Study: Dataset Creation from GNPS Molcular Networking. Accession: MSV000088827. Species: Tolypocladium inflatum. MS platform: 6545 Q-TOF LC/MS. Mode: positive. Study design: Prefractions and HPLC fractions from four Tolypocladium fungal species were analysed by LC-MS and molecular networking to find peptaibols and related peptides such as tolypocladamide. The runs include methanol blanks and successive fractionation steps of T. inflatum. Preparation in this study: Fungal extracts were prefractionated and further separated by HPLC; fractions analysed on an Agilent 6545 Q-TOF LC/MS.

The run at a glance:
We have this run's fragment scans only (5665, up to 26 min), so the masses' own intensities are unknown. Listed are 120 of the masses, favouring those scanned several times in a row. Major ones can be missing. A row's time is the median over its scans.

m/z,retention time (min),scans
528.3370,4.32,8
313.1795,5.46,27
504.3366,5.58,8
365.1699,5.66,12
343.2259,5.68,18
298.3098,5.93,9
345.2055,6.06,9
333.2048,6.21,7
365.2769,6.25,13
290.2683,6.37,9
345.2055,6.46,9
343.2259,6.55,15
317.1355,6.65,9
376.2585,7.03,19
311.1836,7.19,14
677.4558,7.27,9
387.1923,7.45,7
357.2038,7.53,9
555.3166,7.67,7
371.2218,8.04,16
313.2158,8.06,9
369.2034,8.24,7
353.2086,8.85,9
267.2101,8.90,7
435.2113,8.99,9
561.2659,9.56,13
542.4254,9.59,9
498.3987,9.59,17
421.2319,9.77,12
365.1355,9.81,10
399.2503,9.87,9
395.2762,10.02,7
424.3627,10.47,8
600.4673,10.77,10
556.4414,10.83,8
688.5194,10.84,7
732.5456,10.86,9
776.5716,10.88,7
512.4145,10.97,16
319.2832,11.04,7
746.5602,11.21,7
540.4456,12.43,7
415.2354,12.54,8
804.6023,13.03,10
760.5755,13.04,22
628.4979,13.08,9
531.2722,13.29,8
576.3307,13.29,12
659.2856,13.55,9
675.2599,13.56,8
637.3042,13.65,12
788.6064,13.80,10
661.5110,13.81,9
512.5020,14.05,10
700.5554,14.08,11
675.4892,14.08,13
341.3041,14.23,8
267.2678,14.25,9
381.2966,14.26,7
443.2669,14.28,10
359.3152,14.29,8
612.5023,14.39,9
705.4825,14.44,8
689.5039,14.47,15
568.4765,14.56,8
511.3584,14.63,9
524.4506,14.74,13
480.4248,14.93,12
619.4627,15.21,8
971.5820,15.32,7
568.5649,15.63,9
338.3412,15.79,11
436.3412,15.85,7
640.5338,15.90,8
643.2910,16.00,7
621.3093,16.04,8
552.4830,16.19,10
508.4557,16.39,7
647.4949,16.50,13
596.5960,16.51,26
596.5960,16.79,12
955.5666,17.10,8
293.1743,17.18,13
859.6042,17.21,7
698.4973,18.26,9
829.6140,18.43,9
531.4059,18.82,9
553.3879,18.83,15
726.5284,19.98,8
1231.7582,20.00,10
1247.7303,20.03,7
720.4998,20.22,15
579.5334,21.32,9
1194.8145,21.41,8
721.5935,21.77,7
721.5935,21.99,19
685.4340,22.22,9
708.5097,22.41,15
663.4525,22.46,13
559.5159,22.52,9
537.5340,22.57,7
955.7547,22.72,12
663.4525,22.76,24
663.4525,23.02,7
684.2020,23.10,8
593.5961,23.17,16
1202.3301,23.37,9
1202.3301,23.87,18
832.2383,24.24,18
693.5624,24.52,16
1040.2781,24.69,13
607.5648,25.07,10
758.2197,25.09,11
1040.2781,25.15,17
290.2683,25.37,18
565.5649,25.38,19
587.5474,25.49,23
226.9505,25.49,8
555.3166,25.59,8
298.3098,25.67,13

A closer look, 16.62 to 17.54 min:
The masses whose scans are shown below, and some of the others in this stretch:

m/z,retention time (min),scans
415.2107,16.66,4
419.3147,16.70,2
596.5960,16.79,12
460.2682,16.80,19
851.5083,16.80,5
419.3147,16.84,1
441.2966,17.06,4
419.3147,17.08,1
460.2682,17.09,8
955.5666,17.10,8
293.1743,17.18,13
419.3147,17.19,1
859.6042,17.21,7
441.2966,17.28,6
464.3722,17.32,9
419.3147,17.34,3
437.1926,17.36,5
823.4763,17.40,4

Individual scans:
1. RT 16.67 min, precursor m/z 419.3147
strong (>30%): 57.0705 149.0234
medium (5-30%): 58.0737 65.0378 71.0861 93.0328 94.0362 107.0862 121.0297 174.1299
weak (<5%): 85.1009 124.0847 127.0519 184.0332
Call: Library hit: Diisononyl phthalate; C26H42O4; [M+H]+; CC(C)CCCCCCOC(=O)c1ccccc1C(=O)OCCCCCCC(C)C. Regioisomers cannot be ruled out by MS2.
Peak assignments: 149.0234: C8H5O3+; 93.0328: C6H5O+; 85.1009: C6H13+; 71.0861: C5H11+; 65.0378: C5H5+; 57.0705: C4H9+

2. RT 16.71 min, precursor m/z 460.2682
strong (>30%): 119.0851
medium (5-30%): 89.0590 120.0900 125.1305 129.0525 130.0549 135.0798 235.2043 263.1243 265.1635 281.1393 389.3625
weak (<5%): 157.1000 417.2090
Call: Best ion formula, uncertain: C27H34N5O2+. A better scan would help confirm this. Estimated probability 0.64.
Peak assignments: 281.1393: C16H17N4O+; 157.1000: C12H13+; 135.0798: C9H11O+; 119.0851: C9H11+

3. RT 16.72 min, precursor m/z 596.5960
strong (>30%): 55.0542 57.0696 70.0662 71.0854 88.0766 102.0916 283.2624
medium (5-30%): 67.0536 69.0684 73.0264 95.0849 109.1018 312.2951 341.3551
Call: The ion is C38H78NO3+. Estimated probability 0.99.
Peak assignments: 283.2624: C18H35O2+; 109.1018: C8H13+; 95.0849: C7H11+; 71.0854: C5H11+; 67.0536: C5H7+; 57.0696: C4H9+; 55.0542: C4H7+

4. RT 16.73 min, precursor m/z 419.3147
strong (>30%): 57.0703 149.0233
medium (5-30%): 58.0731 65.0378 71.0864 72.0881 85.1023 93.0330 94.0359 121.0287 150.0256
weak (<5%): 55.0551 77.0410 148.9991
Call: Level 2: Diisononyl phthalate | C26H42O4 | [M+H]+ | CC(C)CCCCCCOC(=O)c1ccccc1C(=O)OCCCCCCC(C)C A positional isomer or stereoisomer could give the same spectrum.
Peak assignments: 149.0233: C8H5O3+; 121.0287: C7H5O2+; 93.0330: C6H5O+; 71.0864: C5H11+; 65.0378: C5H5+; 57.0703: C4H9+

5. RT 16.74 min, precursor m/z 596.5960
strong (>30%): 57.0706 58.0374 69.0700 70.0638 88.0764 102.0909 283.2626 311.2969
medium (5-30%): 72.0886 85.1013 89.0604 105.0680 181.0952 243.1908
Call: The ion is C38H78NO3+. Estimated probability 0.99.
Peak assignments: 283.2626: C18H35O2+; 85.1013: C6H13+; 69.0700: C5H9+; 57.0706: C4H9+

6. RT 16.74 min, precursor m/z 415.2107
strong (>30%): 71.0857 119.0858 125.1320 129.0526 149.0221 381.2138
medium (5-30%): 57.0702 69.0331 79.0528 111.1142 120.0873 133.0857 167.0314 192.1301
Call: Best ion formula, uncertain: C24H31O6+.

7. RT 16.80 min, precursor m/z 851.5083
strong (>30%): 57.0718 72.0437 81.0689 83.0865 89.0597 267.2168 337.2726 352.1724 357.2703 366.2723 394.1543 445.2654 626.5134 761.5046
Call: Fragments with one fitting formula: 89.0597 C4H9O2+, 81.0689 C6H9+, 72.0437 C3H6NO+.

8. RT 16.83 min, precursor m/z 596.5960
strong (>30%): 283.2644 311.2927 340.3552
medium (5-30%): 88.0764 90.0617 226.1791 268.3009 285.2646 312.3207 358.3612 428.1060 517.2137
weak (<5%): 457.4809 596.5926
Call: The ion is C38H78NO3+. Estimated probability 0.98.
Peak assignments: 596.5926: precursor; 340.3552: C22H46NO+; 311.2927: C20H39O2+; 283.2644: C18H35O2+; 268.3009: C18H38N+; 226.1791: C13H24NO2+

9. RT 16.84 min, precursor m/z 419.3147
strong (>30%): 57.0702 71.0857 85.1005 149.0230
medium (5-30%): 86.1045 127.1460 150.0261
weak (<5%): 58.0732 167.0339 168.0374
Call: Formula candidates: C26H43O4+ 0.86. The first would be C26H42O4 as [M+H]+. If C26H43O4+: assigned product ions: 167.0339 C8H7O4+, 149.0230 C8H5O3+, 85.1005 C6H13+, 71.0857 C5H11+, 57.0702 C4H9+. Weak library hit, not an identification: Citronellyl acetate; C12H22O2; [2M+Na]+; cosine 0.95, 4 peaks. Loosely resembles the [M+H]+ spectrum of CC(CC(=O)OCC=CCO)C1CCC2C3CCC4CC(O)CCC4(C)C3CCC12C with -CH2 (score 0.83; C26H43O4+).

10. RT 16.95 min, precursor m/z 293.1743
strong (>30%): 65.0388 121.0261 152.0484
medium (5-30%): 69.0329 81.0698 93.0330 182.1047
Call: C17H25O4+; most likely C17H24O4 as [M+H]+. No structure assigned. Estimated probability 0.90.
Peak assignments: 93.0330: C6H5O+; 81.0698: C6H9+; 69.0329: C4H5O+; 65.0388: C5H5+

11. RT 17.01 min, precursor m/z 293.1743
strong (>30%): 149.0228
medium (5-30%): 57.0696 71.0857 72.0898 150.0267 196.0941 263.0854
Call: C17H25O4+; most likely C17H24O4 as [M+H]+. No structure assigned. Estimated probability 0.97. Likely class: Benzene and substituted derivatives.
Peak assignments: 149.0228: C8H5O3+; 71.0857: C5H11+; 57.0696: C4H9+
Candidates for C17H24O4 [M+H]+, with the chance of each: monoisononyl phthalate, CC(C)CCCCCCOC(=O)c1ccccc1C(=O)O (0.18); 2-nonoxycarbonylbenzoic acid, CCCCCCCCCOC(=O)c1ccccc1C(=O)O (0.17); none of these (0.65)

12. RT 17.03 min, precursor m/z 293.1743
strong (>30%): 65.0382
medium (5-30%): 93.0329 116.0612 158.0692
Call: The ion is C17H25O4+. Estimated probability 0.97.
Peak assignments: 116.0612: C9H8+•; 93.0329: C6H5O+; 65.0382: C5H5+

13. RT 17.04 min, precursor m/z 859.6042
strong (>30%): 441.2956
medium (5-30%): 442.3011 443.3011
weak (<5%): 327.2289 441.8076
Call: The ion is C52H84NaO8+. Estimated probability 0.99.
Peak assignments: 443.3011: C24H43O7+; 441.2956: C26H42NaO4+; 327.2289: C20H32NaO2+

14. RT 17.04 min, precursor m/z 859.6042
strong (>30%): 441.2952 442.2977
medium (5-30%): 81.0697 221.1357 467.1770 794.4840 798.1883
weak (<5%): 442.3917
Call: The ion is C52H84NaO8+. Estimated probability 0.98.
Peak assignments: 441.2952: C26H42NaO4+; 81.0697: C6H9+

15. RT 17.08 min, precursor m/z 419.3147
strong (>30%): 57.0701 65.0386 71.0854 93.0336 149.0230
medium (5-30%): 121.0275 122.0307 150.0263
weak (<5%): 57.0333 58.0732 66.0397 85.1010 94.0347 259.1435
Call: Neutral formula C26H42O4 ([M+H]+); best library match Diisononyl phthalate, SMILES CC(C)CCCCCCOC(=O)c1ccccc1C(=O)OCCCCCCC(C)C. A positional isomer or stereoisomer could give the same spectrum.
Peak assignments: 149.0230: C8H5O3+; 121.0275: C7H5O2+; 93.0336: C6H5O+; 71.0854: C5H11+; 65.0386: C5H5+; 57.0701: C4H9+

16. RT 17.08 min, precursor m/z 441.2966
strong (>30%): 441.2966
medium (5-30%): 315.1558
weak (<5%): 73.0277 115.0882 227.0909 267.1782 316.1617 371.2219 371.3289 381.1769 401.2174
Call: Best ion formula, uncertain: C26H42NaO4+. Estimated probability 0.80.
Peak assignments: 441.2966: precursor; 315.1558: C17H24NaO4+; 73.0277: C3H5O2+

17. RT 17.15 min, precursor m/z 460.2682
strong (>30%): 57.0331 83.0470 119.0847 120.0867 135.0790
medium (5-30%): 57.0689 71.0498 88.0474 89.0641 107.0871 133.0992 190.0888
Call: The ion is C26H38NO6+. Estimated probability 0.94.
Peak assignments: 119.0847: C9H11+; 71.0498: C4H7O+; 57.0689: C4H9+; 57.0331: C3H5O+

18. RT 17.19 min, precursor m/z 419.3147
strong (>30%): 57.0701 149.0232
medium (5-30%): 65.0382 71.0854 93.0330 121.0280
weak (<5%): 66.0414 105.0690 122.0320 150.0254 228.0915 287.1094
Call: [M+H]+ of Diisononyl phthalate (C26H42O4); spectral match. C(CCCCC(C)C)COC(=O)c1ccccc1C(=O)OCCCCCCC(C)C A positional isomer or stereoisomer could give the same spectrum.
Peak assignments: 149.0232: C8H5O3+; 121.0280: C7H5O2+; 93.0330: C6H5O+; 71.0854: C5H11+; 65.0382: C5H5+; 57.0701: C4H9+

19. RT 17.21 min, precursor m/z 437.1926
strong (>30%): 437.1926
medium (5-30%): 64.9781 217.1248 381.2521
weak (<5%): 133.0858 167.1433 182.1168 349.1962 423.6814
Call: Best ion formula, uncertain: C24H30NaO6+. A better scan would help confirm this.

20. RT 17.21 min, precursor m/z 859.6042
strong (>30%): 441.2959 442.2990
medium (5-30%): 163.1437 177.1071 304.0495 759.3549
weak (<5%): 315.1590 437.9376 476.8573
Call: The ion is C52H84NaO8+. Estimated probability 0.98.
Peak assignments: 441.2959: C26H42NaO4+

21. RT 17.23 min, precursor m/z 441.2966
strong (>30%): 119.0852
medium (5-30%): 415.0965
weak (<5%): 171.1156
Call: C26H42NaO4+; most likely C26H42O4 as [M+Na]+. No structure assigned. Estimated probability 0.75. Likely class: Benzene and substituted derivatives. A better scan would help confirm this.
Peak assignments: 119.0852: C9H11+
Candidates for C26H42O4 [M+Na]+, with the chance of each: Diisononyl phthalate, CC(C)CCCCCCOC(=O)c1ccccc1C(=O)OCCCCCCC(C)C (0.24); Dinonyl phthalate, CCCCCCCCCOC(=O)c1ccccc1C(=O)OCCCCCCCCC (0.04); Di(2,6-dimethyl-4-heptyl) phthalate, CC(C)CC(CC(C)C)OC(=O)c1ccccc1C(=O)OC(CC(C)C)CC(C)C (0.03); CCC(C)CCCCCOC(=O)c1ccccc1C(=O)OCC(C)CCC(C)CC (0.03); Bis(3,5,5-trimethylhexyl) phthalate, CC(CCOC(=O)c1ccccc1C(=O)OCCC(C)CC(C)(C)C)CC(C)(C)C (0.03); none of these (0.63)

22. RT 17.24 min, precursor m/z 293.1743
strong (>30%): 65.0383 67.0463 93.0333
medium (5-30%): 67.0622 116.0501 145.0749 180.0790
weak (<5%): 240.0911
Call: Best ion formula, uncertain: C17H25O4+. Estimated probability 0.90.
Peak assignments: 180.0790: C10H12O3+•; 93.0333: C6H5O+; 65.0383: C5H5+
Candidates for C17H24O4 [M+H]+, with the chance of each: monoisononyl phthalate, CC(C)CCCCCCOC(=O)c1ccccc1C(=O)O (0.08); 3-(4-ethyl-4-methylhexoxy)-5-formylbenzoic acid, CCC(C)(CC)CCCOc1cc(C=O)cc(C(=O)O)c1 (0.03); none of these (0.89)

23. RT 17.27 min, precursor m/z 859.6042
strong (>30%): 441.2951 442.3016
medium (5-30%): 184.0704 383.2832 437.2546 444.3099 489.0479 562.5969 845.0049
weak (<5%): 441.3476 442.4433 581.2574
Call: Best ion formula, uncertain: C52H84NaO8+. Estimated probability 0.73.
Peak assignments: 441.2951: C26H42NaO4+; 437.2546: C24H37O7+

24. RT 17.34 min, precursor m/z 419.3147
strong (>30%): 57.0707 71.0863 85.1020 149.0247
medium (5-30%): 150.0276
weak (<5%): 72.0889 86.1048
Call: Fragments with one fitting formula: 85.1020 C6H13+, 71.0863 C5H11+, 57.0707 C4H9+.

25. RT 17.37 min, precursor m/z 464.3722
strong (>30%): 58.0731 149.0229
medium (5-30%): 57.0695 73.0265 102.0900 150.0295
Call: The ion is C28H50NO4+. Estimated probability 0.96. Likely class: Benzene and substituted derivatives.
Peak assignments: 149.0229: C8H5O3+; 57.0695: C4H9+

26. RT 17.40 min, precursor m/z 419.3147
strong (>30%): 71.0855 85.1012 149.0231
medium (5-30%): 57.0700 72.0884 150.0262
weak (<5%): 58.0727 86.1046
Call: Formula candidates: C26H43O4+ 0.72. If C26H43O4+: fragments: 149.0231 C8H5O3+, 85.1012 C6H13+, 71.0855 C5H11+, 57.0700 C4H9+. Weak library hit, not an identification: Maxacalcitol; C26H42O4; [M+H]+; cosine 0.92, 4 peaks.

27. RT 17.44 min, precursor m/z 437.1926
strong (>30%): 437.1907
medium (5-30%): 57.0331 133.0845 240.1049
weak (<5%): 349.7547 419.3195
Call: Best ion formula, uncertain: C24H30NaO6+. A better scan would help confirm this.

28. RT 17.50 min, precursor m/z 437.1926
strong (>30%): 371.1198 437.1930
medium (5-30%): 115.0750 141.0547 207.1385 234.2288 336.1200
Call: Best ion formula, uncertain: C24H30NaO6+. A better scan would help confirm this.

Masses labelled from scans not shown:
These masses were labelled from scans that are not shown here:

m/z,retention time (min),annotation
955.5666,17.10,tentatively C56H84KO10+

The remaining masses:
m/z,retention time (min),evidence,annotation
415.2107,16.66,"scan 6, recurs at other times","tentatively C24H31O6+ (perhaps background, or a peak's tail)"
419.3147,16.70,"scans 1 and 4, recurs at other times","putatively Diisononyl phthalate or an isomer, C26H42O4 [M+H]+, usually a lab contaminant (perhaps background, or a peak's tail)"
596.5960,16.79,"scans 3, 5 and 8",C38H78NO3+
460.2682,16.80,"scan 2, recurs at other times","tentatively C27H34N5O2+ (perhaps background, or a peak's tail)"
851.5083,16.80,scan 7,unknown
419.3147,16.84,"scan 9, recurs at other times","unknown (perhaps background, or a peak's tail)"
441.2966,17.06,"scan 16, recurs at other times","tentatively C26H42NaO4+ (perhaps background, or a peak's tail)"
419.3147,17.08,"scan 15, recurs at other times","putatively Diisononyl phthalate or an isomer, C26H42O4 [M+H]+, usually a lab contaminant (perhaps background, or a peak's tail)"
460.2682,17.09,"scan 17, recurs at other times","C26H38NO6+ (perhaps background, or a peak's tail)"
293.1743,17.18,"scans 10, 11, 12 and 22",probably C17H24O4 [M+H]+
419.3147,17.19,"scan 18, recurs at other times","putatively Diisononyl phthalate or an isomer, C26H42O4 [M+H]+, usually a lab contaminant (perhaps background, or a peak's tail)"
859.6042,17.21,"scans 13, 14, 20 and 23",C52H84NaO8+
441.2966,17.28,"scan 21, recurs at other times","probably C26H42O4 [M+Na]+ (perhaps background, or a peak's tail)"
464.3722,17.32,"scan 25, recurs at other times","C28H50NO4+ (perhaps background, or a peak's tail)"
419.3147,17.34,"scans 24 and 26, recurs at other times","unknown (perhaps background, or a peak's tail)"
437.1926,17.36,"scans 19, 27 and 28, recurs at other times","tentatively C24H30NaO6+ (perhaps background, or a peak's tail)"
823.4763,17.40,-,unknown